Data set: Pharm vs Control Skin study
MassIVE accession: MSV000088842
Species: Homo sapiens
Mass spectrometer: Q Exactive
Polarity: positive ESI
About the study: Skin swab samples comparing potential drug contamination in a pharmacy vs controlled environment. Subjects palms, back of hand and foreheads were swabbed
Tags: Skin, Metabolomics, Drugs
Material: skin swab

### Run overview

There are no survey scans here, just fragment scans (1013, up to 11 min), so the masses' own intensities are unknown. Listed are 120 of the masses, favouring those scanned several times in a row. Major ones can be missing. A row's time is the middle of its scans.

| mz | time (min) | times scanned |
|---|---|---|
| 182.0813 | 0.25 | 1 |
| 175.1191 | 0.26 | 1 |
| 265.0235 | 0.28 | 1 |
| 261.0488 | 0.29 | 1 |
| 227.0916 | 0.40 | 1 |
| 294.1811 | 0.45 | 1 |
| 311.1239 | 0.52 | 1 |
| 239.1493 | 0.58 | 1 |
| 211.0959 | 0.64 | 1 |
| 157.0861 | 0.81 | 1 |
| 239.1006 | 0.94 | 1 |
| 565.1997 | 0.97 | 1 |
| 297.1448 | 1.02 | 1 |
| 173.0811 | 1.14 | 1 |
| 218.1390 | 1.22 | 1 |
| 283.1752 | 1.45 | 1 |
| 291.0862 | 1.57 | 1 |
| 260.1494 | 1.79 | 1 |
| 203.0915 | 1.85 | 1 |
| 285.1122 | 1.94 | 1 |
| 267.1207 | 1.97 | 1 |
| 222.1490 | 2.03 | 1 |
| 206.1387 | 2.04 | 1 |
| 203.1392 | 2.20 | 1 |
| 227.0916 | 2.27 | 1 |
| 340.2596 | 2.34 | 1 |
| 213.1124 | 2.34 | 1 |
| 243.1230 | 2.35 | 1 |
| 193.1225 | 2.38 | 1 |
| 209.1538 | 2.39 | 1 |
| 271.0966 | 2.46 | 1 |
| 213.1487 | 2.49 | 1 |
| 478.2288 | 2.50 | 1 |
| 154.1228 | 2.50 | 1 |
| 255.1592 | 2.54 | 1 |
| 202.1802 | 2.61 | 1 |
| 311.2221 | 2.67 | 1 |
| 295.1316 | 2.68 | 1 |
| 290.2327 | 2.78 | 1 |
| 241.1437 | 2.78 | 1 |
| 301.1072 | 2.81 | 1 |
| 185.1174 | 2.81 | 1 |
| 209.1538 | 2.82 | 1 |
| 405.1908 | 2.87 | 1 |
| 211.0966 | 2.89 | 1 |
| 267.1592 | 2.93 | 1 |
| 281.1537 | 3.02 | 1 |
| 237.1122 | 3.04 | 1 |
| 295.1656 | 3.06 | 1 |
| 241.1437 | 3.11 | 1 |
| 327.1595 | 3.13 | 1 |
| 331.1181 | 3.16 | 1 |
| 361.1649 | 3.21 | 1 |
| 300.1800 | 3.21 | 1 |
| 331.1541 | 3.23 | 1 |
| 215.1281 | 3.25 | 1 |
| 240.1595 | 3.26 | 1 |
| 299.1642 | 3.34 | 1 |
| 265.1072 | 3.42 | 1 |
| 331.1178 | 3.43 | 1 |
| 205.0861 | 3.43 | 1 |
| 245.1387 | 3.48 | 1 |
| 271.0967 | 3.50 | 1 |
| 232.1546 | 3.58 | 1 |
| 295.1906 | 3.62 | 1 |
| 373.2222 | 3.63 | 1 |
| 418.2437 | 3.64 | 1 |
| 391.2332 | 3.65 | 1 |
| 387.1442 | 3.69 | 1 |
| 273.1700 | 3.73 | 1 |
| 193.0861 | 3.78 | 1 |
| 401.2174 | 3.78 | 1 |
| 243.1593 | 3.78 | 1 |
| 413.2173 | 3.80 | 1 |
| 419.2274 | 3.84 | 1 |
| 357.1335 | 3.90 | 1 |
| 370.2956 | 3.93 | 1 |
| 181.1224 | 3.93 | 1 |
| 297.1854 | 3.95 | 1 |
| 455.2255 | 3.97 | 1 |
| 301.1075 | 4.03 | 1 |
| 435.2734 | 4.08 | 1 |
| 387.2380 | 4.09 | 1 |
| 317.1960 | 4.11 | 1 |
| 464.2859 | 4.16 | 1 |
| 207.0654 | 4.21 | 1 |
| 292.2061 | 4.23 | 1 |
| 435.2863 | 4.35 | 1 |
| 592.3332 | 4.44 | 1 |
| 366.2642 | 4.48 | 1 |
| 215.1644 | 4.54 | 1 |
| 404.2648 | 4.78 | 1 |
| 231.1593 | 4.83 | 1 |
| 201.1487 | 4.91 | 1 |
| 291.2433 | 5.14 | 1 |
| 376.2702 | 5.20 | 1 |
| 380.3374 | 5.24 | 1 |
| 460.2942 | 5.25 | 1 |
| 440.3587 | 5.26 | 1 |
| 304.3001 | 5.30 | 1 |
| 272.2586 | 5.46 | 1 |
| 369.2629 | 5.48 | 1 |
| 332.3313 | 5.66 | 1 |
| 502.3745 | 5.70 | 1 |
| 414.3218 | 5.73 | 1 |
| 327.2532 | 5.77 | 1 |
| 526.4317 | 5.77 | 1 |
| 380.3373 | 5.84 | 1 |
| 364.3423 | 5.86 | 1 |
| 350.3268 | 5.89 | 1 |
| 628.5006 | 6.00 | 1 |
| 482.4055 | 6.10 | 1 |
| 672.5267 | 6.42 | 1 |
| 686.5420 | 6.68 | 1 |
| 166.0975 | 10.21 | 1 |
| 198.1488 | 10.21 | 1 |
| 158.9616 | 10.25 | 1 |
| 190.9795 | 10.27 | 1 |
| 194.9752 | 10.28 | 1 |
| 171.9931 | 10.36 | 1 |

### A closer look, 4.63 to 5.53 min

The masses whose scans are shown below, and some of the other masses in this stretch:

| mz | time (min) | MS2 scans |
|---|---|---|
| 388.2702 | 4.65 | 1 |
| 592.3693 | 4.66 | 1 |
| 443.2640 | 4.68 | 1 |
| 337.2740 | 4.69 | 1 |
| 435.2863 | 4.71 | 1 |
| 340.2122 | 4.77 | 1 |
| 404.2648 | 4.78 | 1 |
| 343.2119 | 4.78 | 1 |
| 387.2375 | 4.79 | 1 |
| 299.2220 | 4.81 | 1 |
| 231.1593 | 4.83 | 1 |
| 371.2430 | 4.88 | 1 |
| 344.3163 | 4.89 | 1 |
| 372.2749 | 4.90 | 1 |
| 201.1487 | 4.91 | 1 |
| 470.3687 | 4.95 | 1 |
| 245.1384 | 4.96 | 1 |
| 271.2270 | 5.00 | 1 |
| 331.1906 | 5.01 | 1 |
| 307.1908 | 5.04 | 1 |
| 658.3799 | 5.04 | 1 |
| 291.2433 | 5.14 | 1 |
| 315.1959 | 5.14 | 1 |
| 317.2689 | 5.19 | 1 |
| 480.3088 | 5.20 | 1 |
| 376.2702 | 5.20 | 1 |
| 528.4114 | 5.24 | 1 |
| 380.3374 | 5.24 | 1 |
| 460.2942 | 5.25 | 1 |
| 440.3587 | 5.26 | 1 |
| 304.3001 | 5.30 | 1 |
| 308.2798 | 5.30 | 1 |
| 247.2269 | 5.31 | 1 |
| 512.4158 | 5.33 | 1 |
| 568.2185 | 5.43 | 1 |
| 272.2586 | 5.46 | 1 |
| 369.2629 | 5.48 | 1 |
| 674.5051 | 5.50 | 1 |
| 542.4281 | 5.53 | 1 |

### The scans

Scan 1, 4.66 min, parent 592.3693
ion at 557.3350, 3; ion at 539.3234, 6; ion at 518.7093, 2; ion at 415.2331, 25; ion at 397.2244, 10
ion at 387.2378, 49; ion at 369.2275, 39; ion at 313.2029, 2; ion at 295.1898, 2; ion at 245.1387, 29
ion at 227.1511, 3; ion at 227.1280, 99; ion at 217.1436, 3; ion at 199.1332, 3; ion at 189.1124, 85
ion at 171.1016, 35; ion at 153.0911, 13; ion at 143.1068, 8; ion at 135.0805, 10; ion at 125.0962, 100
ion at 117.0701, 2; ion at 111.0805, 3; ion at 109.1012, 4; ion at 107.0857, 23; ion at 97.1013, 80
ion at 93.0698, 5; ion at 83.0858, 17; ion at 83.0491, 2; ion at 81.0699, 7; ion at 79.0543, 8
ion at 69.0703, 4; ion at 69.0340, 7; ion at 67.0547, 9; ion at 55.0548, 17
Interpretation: Ion C29H54NO11+, likely [M+NH4]+ of C29H50O11; structure open.
Fragment ions: 55.0548: C4H7+ | 67.0547: C5H7+ | 69.0340: C4H5O+ | 79.0543: C6H7+ | 81.0699: C6H9+ | 83.0858: C6H11+ | 93.0698: C7H9+ | 97.1013: C7H13+ | 107.0857: C8H11+ | 125.0962: C8H13O+ | 135.0805: C9H11O+ | 143.1068: C8H15O2+ | 153.0911: C9H13O2+ | 171.1016: C9H15O3+ | 189.1124: C9H17O4+ | 227.1280: C12H19O4+ | 245.1387: C12H21O5+ | 369.2275: C20H33O6+ | 387.2378: C20H35O7+ | 415.2331: C21H35O8+ | 539.3234: C29H47O9+ (2 H2O + NH3 lost)

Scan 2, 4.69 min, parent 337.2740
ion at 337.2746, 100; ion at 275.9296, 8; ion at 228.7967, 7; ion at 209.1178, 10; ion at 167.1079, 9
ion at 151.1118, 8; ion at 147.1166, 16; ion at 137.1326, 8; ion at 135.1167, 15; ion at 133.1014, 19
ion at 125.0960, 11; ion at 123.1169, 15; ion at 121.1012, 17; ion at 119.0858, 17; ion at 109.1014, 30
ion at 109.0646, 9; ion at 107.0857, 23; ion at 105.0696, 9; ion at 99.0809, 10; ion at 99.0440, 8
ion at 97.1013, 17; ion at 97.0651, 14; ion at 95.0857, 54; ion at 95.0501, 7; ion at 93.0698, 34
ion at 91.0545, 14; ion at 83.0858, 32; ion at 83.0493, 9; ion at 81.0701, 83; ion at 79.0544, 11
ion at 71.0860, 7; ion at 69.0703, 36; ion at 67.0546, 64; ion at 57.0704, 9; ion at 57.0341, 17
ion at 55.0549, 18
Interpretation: Composition C21H37O3+; not identified further.
Fragment ions: 55.0549: C4H7+ | 57.0341: C3H5O+ | 57.0704: C4H9+ | 67.0546: C5H7+ | 69.0703: C5H9+ | 71.0860: C5H11+ | 79.0544: C6H7+ | 81.0701: C6H9+ | 83.0493: C5H7O+ | 83.0858: C6H11+ | 91.0545: C7H7+ | 93.0698: C7H9+ | 95.0501: C6H7O+ | 95.0857: C7H11+ | 97.0651: C6H9O+ | 97.1013: C7H13+ | 99.0440: C5H7O2+ | 99.0809: C6H11O+ | 105.0696: C8H9+ | 107.0857: C8H11+ | 109.0646: C7H9O+ | 109.1014: C8H13+ | 119.0858: C9H11+ | 121.1012: C9H13+ | 123.1169: C9H15+ | 125.0960: C8H13O+ | 133.1014: C10H13+ | 135.1167: C10H15+ | 137.1326: C10H17+ | 147.1166: C11H15+ | 151.1118: C10H15O+ | 209.1178: C12H17O3+ | 337.2746: C21H37O3+ precursor

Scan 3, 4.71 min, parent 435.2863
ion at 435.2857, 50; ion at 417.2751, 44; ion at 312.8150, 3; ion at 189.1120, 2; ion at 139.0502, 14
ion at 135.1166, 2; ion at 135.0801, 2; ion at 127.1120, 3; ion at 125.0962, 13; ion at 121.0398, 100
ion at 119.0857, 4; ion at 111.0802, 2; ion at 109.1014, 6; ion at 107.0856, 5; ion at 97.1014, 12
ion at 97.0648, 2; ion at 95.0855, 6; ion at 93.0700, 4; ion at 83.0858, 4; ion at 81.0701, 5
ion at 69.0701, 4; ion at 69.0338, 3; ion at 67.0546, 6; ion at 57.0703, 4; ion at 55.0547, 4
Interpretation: Level 4: C24H39N2O5+.
Fragment ions: 55.0547: C4H7+ | 67.0546: C5H7+ | 81.0701: C6H9+ | 95.0855: C7H11+ | 97.1014: C7H13+ | 107.0856: C8H11+ | 109.1014: C8H13+ | 119.0857: C9H11+ | 121.0398: C6H5N2O+ | 125.0962: C8H13O+ | 139.0502: C6H7N2O2+ | 417.2751: C24H37N2O4+ (H2O lost) | 435.2857: C24H39N2O5+ precursor

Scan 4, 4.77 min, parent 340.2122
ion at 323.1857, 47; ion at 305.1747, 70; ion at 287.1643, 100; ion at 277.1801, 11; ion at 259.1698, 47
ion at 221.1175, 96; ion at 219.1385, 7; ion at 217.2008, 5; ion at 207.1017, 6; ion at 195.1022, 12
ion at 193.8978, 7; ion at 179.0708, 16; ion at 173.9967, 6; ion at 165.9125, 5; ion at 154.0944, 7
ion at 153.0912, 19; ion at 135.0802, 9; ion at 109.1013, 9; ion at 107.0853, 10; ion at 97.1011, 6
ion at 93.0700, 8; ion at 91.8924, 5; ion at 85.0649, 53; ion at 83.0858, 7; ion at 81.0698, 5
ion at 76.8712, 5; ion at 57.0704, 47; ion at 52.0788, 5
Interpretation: Ion C18H30NO5+, likely [M+NH4]+ of C18H26O5; structure open.
Fragment ions: 57.0704: C4H9+ | 81.0698: C6H9+ | 83.0858: C6H11+ | 85.0649: C5H9O+ | 93.0700: C7H9+ | 97.1011: C7H13+ | 107.0853: C8H11+ | 109.1013: C8H13+ | 135.0802: C9H11O+ | 153.0912: C9H13O2+ | 179.0708: C10H11O3+ | 195.1022: C11H15O3+ | 207.1017: C12H15O3+ | 219.1385: C14H19O2+ | 221.1175: C13H17O3+ | 259.1698: C17H23O2+ | 277.1801: C17H25O3+ (CH5NO2 lost) | 287.1643: C18H23O3+ (2 H2O + NH3 lost) | 305.1747: C18H25O4+ (H2O + NH3 lost) | 323.1857: C18H27O5+ (NH3 lost)

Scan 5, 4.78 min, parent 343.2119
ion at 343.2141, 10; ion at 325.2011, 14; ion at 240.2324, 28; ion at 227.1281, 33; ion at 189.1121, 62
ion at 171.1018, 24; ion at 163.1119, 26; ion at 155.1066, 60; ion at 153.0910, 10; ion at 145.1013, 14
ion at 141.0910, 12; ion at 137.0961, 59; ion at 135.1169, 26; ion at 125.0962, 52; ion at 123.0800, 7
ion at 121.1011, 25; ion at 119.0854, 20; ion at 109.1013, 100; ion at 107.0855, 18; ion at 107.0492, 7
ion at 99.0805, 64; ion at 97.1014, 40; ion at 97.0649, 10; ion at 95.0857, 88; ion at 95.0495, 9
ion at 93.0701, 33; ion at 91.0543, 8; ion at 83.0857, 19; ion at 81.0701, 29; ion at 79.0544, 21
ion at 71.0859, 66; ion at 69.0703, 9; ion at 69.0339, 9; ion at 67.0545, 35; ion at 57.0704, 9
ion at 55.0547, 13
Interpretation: Composition C18H31O6+; not identified further.
Fragment ions: 55.0547: C4H7+ | 57.0704: C4H9+ | 67.0545: C5H7+ | 69.0339: C4H5O+ | 69.0703: C5H9+ | 71.0859: C5H11+ | 79.0544: C6H7+ | 81.0701: C6H9+ | 83.0857: C6H11+ | 91.0543: C7H7+ | 93.0701: C7H9+ | 95.0495: C6H7O+ | 95.0857: C7H11+ | 97.0649: C6H9O+ | 97.1014: C7H13+ | 99.0805: C6H11O+ | 107.0492: C7H7O+ | 107.0855: C8H11+ | 109.1013: C8H13+ | 119.0854: C9H11+ | 121.1011: C9H13+ | 123.0800: C8H11O+ | 125.0962: C8H13O+ | 135.1169: C10H15+ | 137.0961: C9H13O+ | 141.0910: C8H13O2+ | 145.1013: C11H13+ | 153.0910: C9H13O2+ | 155.1066: C9H15O2+ | 163.1119: C11H15O+ | 171.1018: C9H15O3+ | 189.1121: C9H17O4+ | 227.1281: C12H19O4+ | 325.2011: C18H29O5+ (H2O lost) | 343.2141: C18H31O6+ precursor

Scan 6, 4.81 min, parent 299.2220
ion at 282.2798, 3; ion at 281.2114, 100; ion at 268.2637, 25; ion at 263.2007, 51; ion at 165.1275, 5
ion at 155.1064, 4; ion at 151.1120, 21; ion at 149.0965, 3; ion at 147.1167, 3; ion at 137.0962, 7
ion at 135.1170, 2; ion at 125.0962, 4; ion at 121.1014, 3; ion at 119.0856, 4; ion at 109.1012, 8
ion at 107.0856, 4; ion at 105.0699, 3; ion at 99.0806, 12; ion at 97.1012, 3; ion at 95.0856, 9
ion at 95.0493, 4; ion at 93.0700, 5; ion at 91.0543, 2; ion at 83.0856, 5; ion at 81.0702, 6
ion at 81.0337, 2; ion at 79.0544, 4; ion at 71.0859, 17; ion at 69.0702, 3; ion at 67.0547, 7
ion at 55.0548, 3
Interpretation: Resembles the [M+H]+ spectrum of FA 18:2;O (m/z 297.2424); the precursor differs by +O -CH2. (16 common, 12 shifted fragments) Ion C17H31O4+, neutral C17H30O4. Treat the relationship as a lead only.
Fragment ions: 79.0544: C6H7+ | 81.0337: C5H5O+ | 81.0702: C6H9+ | 83.0856: C6H11+ | 93.0700: C7H9+ | 95.0493: C6H7O+ | 95.0856: C7H11+ | 97.1012: C7H13+ | 99.0806: C6H11O+ | 105.0699: C8H9+ | 107.0856: C8H11+ | 109.1012: C8H13+ | 119.0856: C9H11+ | 121.1014: C9H13+ | 125.0962: C8H13O+ | 135.1170: C10H15+ | 137.0962: C9H13O+ | 147.1167: C11H15+ | 149.0965: C10H13O+ | 151.1120: C10H15O+ | 155.1064: C9H15O2+ | 165.1275: C11H17O+ | 263.2007: C17H27O2+ (2 H2O lost) | 281.2114: C17H29O3+ (H2O lost)

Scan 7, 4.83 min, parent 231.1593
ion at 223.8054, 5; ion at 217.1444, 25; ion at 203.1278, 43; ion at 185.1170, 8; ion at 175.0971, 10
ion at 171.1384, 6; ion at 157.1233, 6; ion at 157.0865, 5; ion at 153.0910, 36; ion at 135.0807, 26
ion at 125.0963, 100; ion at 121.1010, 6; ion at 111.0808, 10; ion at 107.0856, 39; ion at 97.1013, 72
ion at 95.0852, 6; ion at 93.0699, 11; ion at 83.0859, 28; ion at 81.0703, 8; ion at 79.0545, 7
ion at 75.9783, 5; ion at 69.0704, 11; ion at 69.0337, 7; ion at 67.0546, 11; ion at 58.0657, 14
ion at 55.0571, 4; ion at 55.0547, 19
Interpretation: Ion C12H23O4+, likely [M+H]+ of C12H22O4; structure open. Likely class: Fatty Acyls.
Fragment ions: 55.0547: C4H7+ | 67.0546: C5H7+ | 69.0337: C4H5O+ | 69.0704: C5H9+ | 79.0545: C6H7+ | 81.0703: C6H9+ | 83.0859: C6H11+ | 93.0699: C7H9+ | 95.0852: C7H11+ | 97.1013: C7H13+ | 107.0856: C8H11+ | 111.0808: C7H11O+ | 121.1010: C9H13+ | 125.0963: C8H13O+ | 135.0807: C9H11O+ | 153.0910: C9H13O2+ | 157.0865: C8H13O3+ (C4H10O lost) | 157.1233: C9H17O2+ (C3H6O2 lost) | 171.1384: C10H19O2+ (C2H4O2 lost) | 175.0971: C8H15O4+ (C4H8 lost) | 185.1170: C10H17O3+ (C2H6O lost) | 203.1278: C10H19O4+ (C2H4 lost) | 217.1444: C11H21O4+ (CH2 lost)

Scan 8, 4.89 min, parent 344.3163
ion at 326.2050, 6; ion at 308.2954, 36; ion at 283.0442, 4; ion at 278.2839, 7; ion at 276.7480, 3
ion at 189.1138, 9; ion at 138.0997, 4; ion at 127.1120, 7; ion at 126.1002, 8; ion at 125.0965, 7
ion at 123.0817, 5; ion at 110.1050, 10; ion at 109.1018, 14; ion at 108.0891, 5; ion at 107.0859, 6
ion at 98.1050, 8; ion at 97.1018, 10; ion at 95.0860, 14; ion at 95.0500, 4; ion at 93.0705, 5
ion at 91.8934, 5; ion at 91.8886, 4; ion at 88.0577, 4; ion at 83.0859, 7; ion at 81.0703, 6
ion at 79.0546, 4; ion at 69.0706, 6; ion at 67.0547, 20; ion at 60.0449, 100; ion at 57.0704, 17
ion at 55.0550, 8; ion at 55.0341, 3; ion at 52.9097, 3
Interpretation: A weak lead: Cer 20:0;O2, C20H41NO3, [M+H]+.
Fragment ions: 55.0550: C4H7+ | 57.0704: C4H9+ | 60.0449: C2H6NO+ | 67.0547: C5H7+ | 69.0706: C5H9+ | 79.0546: C6H7+ | 81.0703: C6H9+ | 83.0859: C6H11+ | 93.0705: C7H9+ | 95.0860: C7H11+ | 97.1018: C7H13+ | 107.0859: C8H11+ | 109.1018: C8H13+ | 125.0965: C8H13O+ | 127.1120: C8H15O+ | 278.2839: C19H36N+ | 308.2954: C20H38NO+ (2 H2O lost)

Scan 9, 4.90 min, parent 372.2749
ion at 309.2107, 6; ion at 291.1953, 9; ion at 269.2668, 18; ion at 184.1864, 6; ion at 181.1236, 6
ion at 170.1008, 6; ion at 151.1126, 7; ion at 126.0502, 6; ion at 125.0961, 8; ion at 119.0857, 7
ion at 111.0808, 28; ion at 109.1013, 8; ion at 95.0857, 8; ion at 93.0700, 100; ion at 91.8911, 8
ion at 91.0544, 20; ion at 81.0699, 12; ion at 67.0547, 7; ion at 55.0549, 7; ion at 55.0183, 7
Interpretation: Ion C20H38NO5+, likely [M+NH4]+ of C20H34O5; structure open.
Fragment ions: 55.0183: C3H3O+ | 55.0549: C4H7+ | 67.0547: C5H7+ | 81.0699: C6H9+ | 91.0544: C7H7+ | 93.0700: C7H9+ | 95.0857: C7H11+ | 109.1013: C8H13+ | 111.0808: C7H11O+ | 119.0857: C9H11+ | 125.0961: C8H13O+ | 151.1126: C10H15O+ | 291.1953: C18H27O3+

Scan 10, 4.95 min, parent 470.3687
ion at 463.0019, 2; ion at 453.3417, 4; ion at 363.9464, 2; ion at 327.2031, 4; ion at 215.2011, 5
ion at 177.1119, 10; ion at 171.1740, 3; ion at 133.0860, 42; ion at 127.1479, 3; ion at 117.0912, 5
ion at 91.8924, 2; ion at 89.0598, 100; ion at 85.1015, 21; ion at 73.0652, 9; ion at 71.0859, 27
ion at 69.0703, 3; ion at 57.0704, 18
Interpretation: [M+NH4]+ of C23H48O8; a weak lead is CCCCCCCCCOCCOCCOCCOCCOCCOCCOCCO or something close to it. Likely class: Organooxygen compounds.
Fragment ions: 57.0704: C4H9+ | 71.0859: C5H11+ | 73.0652: C4H9O+ | 85.1015: C6H13+ | 89.0598: C4H9O2+ | 117.0912: C6H13O2+ | 133.0860: C6H13O3+ | 177.1119: C8H17O4+ | 215.2011: C13H27O2+
Structure candidates for C23H48O8 [M+NH4]+, most likely first: CCCCCCCCCOCCOCCOCCOCCOCCOCCOCCO 0.41 | CCC(C)CCCCCOCCOCCOCCOCCOCCOCCOCCO (in silico) 0.03 | CC(C)CCCCCCOCCOCCOCCOCCOCCOCCOCCO (in silico) 0.03 | none of these 0.53

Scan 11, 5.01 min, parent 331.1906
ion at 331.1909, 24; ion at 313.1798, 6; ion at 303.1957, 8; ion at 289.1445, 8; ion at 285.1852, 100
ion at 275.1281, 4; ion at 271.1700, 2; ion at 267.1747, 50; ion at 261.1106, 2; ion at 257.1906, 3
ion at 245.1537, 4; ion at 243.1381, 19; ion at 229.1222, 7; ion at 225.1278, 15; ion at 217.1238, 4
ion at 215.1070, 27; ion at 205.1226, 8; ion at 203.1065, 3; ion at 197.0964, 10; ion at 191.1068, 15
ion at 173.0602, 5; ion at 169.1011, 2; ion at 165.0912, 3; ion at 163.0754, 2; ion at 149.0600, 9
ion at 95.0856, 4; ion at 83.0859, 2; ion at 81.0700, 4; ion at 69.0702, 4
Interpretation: carnosol, C20H26O4, [M+H]+, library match (level 2). SMILES CC(C)c1cc2c(c(O)c1O)C13CCCC(C)(C)C1CC2OC3=O. Compound class: Prenol lipids.
Fragment ions: 149.0600: C9H9O2+ | 163.0754: C10H11O2+ | 165.0912: C10H13O2+ | 169.1011: C13H13+ | 173.0602: C11H9O2+ | 191.1068: C12H15O2+ | 197.0964: C14H13O+ | 203.1065: C13H15O2+ | 205.1226: C13H17O2+ | 215.1070: C14H15O2+ | 225.1278: C16H17O+ | 229.1222: C15H17O2+ | 243.1381: C16H19O2+ (C4H8O2 lost) | 245.1537: C16H21O2+ (C4H6O2 lost) | 257.1906: C18H25O+ (C2H2O3 lost) | 267.1747: C19H23O+ (CH2O2 + H2O lost) | 271.1700: C18H23O2+ (C2H4O2 lost) | 275.1281: C16H19O4+ (C4H8 lost) | 285.1852: C19H25O2+ (CH2O2 lost) | 289.1445: C17H21O4+ (C3H6 lost) | 303.1957: C19H27O3+ (CO lost) | 313.1798: C20H25O3+ (H2O lost) | 331.1909: C20H27O4+ precursor

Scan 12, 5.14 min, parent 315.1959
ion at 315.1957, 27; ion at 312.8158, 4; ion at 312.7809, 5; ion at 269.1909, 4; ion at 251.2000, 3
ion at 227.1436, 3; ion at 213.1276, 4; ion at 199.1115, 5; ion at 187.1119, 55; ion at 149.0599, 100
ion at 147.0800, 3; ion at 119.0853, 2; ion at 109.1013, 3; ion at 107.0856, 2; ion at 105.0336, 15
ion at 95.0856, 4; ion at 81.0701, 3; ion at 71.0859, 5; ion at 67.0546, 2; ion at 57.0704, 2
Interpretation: Composition C20H27O3+; not identified further.
Fragment ions: 71.0859: C5H11+ | 105.0336: C7H5O+ | 149.0599: C9H9O2+ | 187.1119: C13H15O+ | 199.1115: C14H15O+ | 213.1276: C15H17O+ | 269.1909: C19H25O+ (CH2O2 lost) | 315.1957: C20H27O3+ precursor

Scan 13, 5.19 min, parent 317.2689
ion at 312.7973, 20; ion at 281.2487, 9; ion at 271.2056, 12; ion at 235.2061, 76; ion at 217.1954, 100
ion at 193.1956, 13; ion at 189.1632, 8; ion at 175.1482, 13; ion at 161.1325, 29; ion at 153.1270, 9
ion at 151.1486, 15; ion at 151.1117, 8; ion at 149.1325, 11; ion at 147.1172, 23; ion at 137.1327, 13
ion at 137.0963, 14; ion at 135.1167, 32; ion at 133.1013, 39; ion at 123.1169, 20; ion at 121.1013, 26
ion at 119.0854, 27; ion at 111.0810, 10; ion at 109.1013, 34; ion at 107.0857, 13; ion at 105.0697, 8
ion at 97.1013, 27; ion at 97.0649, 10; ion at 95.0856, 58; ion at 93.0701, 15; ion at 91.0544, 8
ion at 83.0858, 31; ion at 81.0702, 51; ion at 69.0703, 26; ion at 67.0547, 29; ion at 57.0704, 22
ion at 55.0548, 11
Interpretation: Ion C18H37O4+, likely [M+H]+ of C18H36O4; structure open. Likely class: Fatty Acyls.
Fragment ions: 55.0548: C4H7+ | 57.0704: C4H9+ | 67.0547: C5H7+ | 69.0703: C5H9+ | 81.0702: C6H9+ | 83.0858: C6H11+ | 91.0544: C7H7+ | 93.0701: C7H9+ | 95.0856: C7H11+ | 97.0649: C6H9O+ | 97.1013: C7H13+ | 105.0697: C8H9+ | 107.0857: C8H11+ | 109.1013: C8H13+ | 111.0810: C7H11O+ | 119.0854: C9H11+ | 121.1013: C9H13+ | 123.1169: C9H15+ | 133.1013: C10H13+ | 135.1167: C10H15+ | 137.0963: C9H13O+ | 137.1327: C10H17+ | 147.1172: C11H15+ | 149.1325: C11H17+ | 151.1117: C10H15O+ | 151.1486: C11H19+ | 153.1270: C10H17O+ | 161.1325: C12H17+ | 217.1954: C16H25+ | 235.2061: C16H27O+ | 281.2487: C18H33O2+ (2 H2O lost)

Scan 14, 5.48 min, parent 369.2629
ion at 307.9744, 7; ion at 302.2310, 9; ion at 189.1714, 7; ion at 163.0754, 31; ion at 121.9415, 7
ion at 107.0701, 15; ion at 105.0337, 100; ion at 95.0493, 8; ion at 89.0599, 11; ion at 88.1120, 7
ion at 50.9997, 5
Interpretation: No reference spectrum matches. Formula candidates: C21H37O5+ 0.13. Small ions: 107.0701 C4H11O3+, 95.0493 C6H7O+, 89.0599 C4H9O2+, 88.1120 C5H14N+.

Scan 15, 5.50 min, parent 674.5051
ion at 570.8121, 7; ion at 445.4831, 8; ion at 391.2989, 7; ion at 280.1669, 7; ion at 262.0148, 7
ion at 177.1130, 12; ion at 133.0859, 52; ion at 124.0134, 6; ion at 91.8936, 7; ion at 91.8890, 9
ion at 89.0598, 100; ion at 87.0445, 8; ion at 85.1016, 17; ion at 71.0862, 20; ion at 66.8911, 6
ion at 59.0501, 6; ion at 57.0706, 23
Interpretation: [M+NH4]+ of C33H68O12; a weak lead is CCCCCCCCCCCOCCOCCOCCOCCOCCOCCOCCOCCOCCOCCOCCO or something close to it. Likely class: Organooxygen compounds.
Fragment ions: 57.0706: C4H9+ | 59.0501: C3H7O+ | 71.0862: C5H11+ | 85.1016: C6H13+ | 87.0445: C4H7O2+ | 89.0598: C4H9O2+ | 133.0859: C6H13O3+ | 177.1130: C8H17O4+

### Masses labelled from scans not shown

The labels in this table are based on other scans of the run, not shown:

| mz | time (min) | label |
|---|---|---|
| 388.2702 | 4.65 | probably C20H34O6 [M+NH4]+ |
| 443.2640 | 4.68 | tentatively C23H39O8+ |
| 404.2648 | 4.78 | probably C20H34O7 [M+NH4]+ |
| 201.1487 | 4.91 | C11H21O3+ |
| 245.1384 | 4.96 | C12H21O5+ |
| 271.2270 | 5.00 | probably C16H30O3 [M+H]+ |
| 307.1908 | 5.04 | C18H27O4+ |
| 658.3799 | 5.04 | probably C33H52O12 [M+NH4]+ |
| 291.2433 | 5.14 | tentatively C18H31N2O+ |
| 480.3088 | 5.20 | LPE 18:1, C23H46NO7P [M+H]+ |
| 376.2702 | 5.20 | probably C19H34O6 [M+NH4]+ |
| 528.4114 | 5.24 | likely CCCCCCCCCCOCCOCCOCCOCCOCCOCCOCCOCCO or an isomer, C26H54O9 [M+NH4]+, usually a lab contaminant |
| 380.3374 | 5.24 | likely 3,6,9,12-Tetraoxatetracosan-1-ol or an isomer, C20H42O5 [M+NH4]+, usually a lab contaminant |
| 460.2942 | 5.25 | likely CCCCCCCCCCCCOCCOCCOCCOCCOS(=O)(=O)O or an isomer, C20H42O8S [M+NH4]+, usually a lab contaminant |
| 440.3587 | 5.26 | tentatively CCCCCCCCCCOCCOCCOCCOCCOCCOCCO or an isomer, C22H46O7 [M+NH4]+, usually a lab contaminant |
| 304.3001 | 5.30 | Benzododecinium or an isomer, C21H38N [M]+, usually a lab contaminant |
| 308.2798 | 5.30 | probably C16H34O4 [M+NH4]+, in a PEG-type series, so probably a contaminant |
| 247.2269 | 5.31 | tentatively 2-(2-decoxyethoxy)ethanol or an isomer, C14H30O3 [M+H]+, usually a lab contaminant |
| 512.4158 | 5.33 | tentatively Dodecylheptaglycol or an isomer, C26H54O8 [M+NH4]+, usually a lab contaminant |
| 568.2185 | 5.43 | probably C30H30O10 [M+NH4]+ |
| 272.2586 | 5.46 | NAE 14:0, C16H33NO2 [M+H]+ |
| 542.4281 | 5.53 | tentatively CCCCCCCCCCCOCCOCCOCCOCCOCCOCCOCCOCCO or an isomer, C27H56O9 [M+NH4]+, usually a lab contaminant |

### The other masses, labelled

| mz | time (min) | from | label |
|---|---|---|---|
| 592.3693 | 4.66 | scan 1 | probably C29H50O11 [M+NH4]+ |
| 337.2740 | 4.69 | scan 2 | C21H37O3+ |
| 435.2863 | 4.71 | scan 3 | C24H39N2O5+ |
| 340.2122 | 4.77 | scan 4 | probably C18H26O5 [M+NH4]+ |
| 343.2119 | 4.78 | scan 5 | C18H31O6+ |
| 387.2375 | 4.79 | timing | probably [M+H]+ of the molecule that gives 404.2648 (C20H34O7) |
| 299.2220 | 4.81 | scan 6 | probably C17H30O4 [M+H]+ |
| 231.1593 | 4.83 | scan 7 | probably C12H22O4 [M+H]+ |
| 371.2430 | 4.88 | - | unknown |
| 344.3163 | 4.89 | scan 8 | tentatively Cer 20:0;O2, C20H41NO3 [M+H]+ |
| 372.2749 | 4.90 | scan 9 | probably C20H34O5 [M+NH4]+ |
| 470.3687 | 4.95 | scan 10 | tentatively CCCCCCCCCOCCOCCOCCOCCOCCOCCOCCO or an isomer, C23H48O8 [M+NH4]+, usually a lab contaminant |
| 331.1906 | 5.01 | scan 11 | putatively carnosol, C20H26O4 [M+H]+ |
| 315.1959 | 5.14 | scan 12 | C20H27O3+ |
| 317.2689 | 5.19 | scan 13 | probably C18H36O4 [M+H]+ |
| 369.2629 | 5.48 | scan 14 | unknown |
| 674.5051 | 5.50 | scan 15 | tentatively CCCCCCCCCCCOCCOCCOCCOCCOCCOCCOCCOCCOCCOCCOCCO or an isomer, C33H68O12 [M+NH4]+, usually a lab contaminant |

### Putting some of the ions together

- At 4.78 min, 2 masses probably come from one molecule, C20H34O7: 404.2648 [M+NH4]+ and 387.2375 [M+H]+.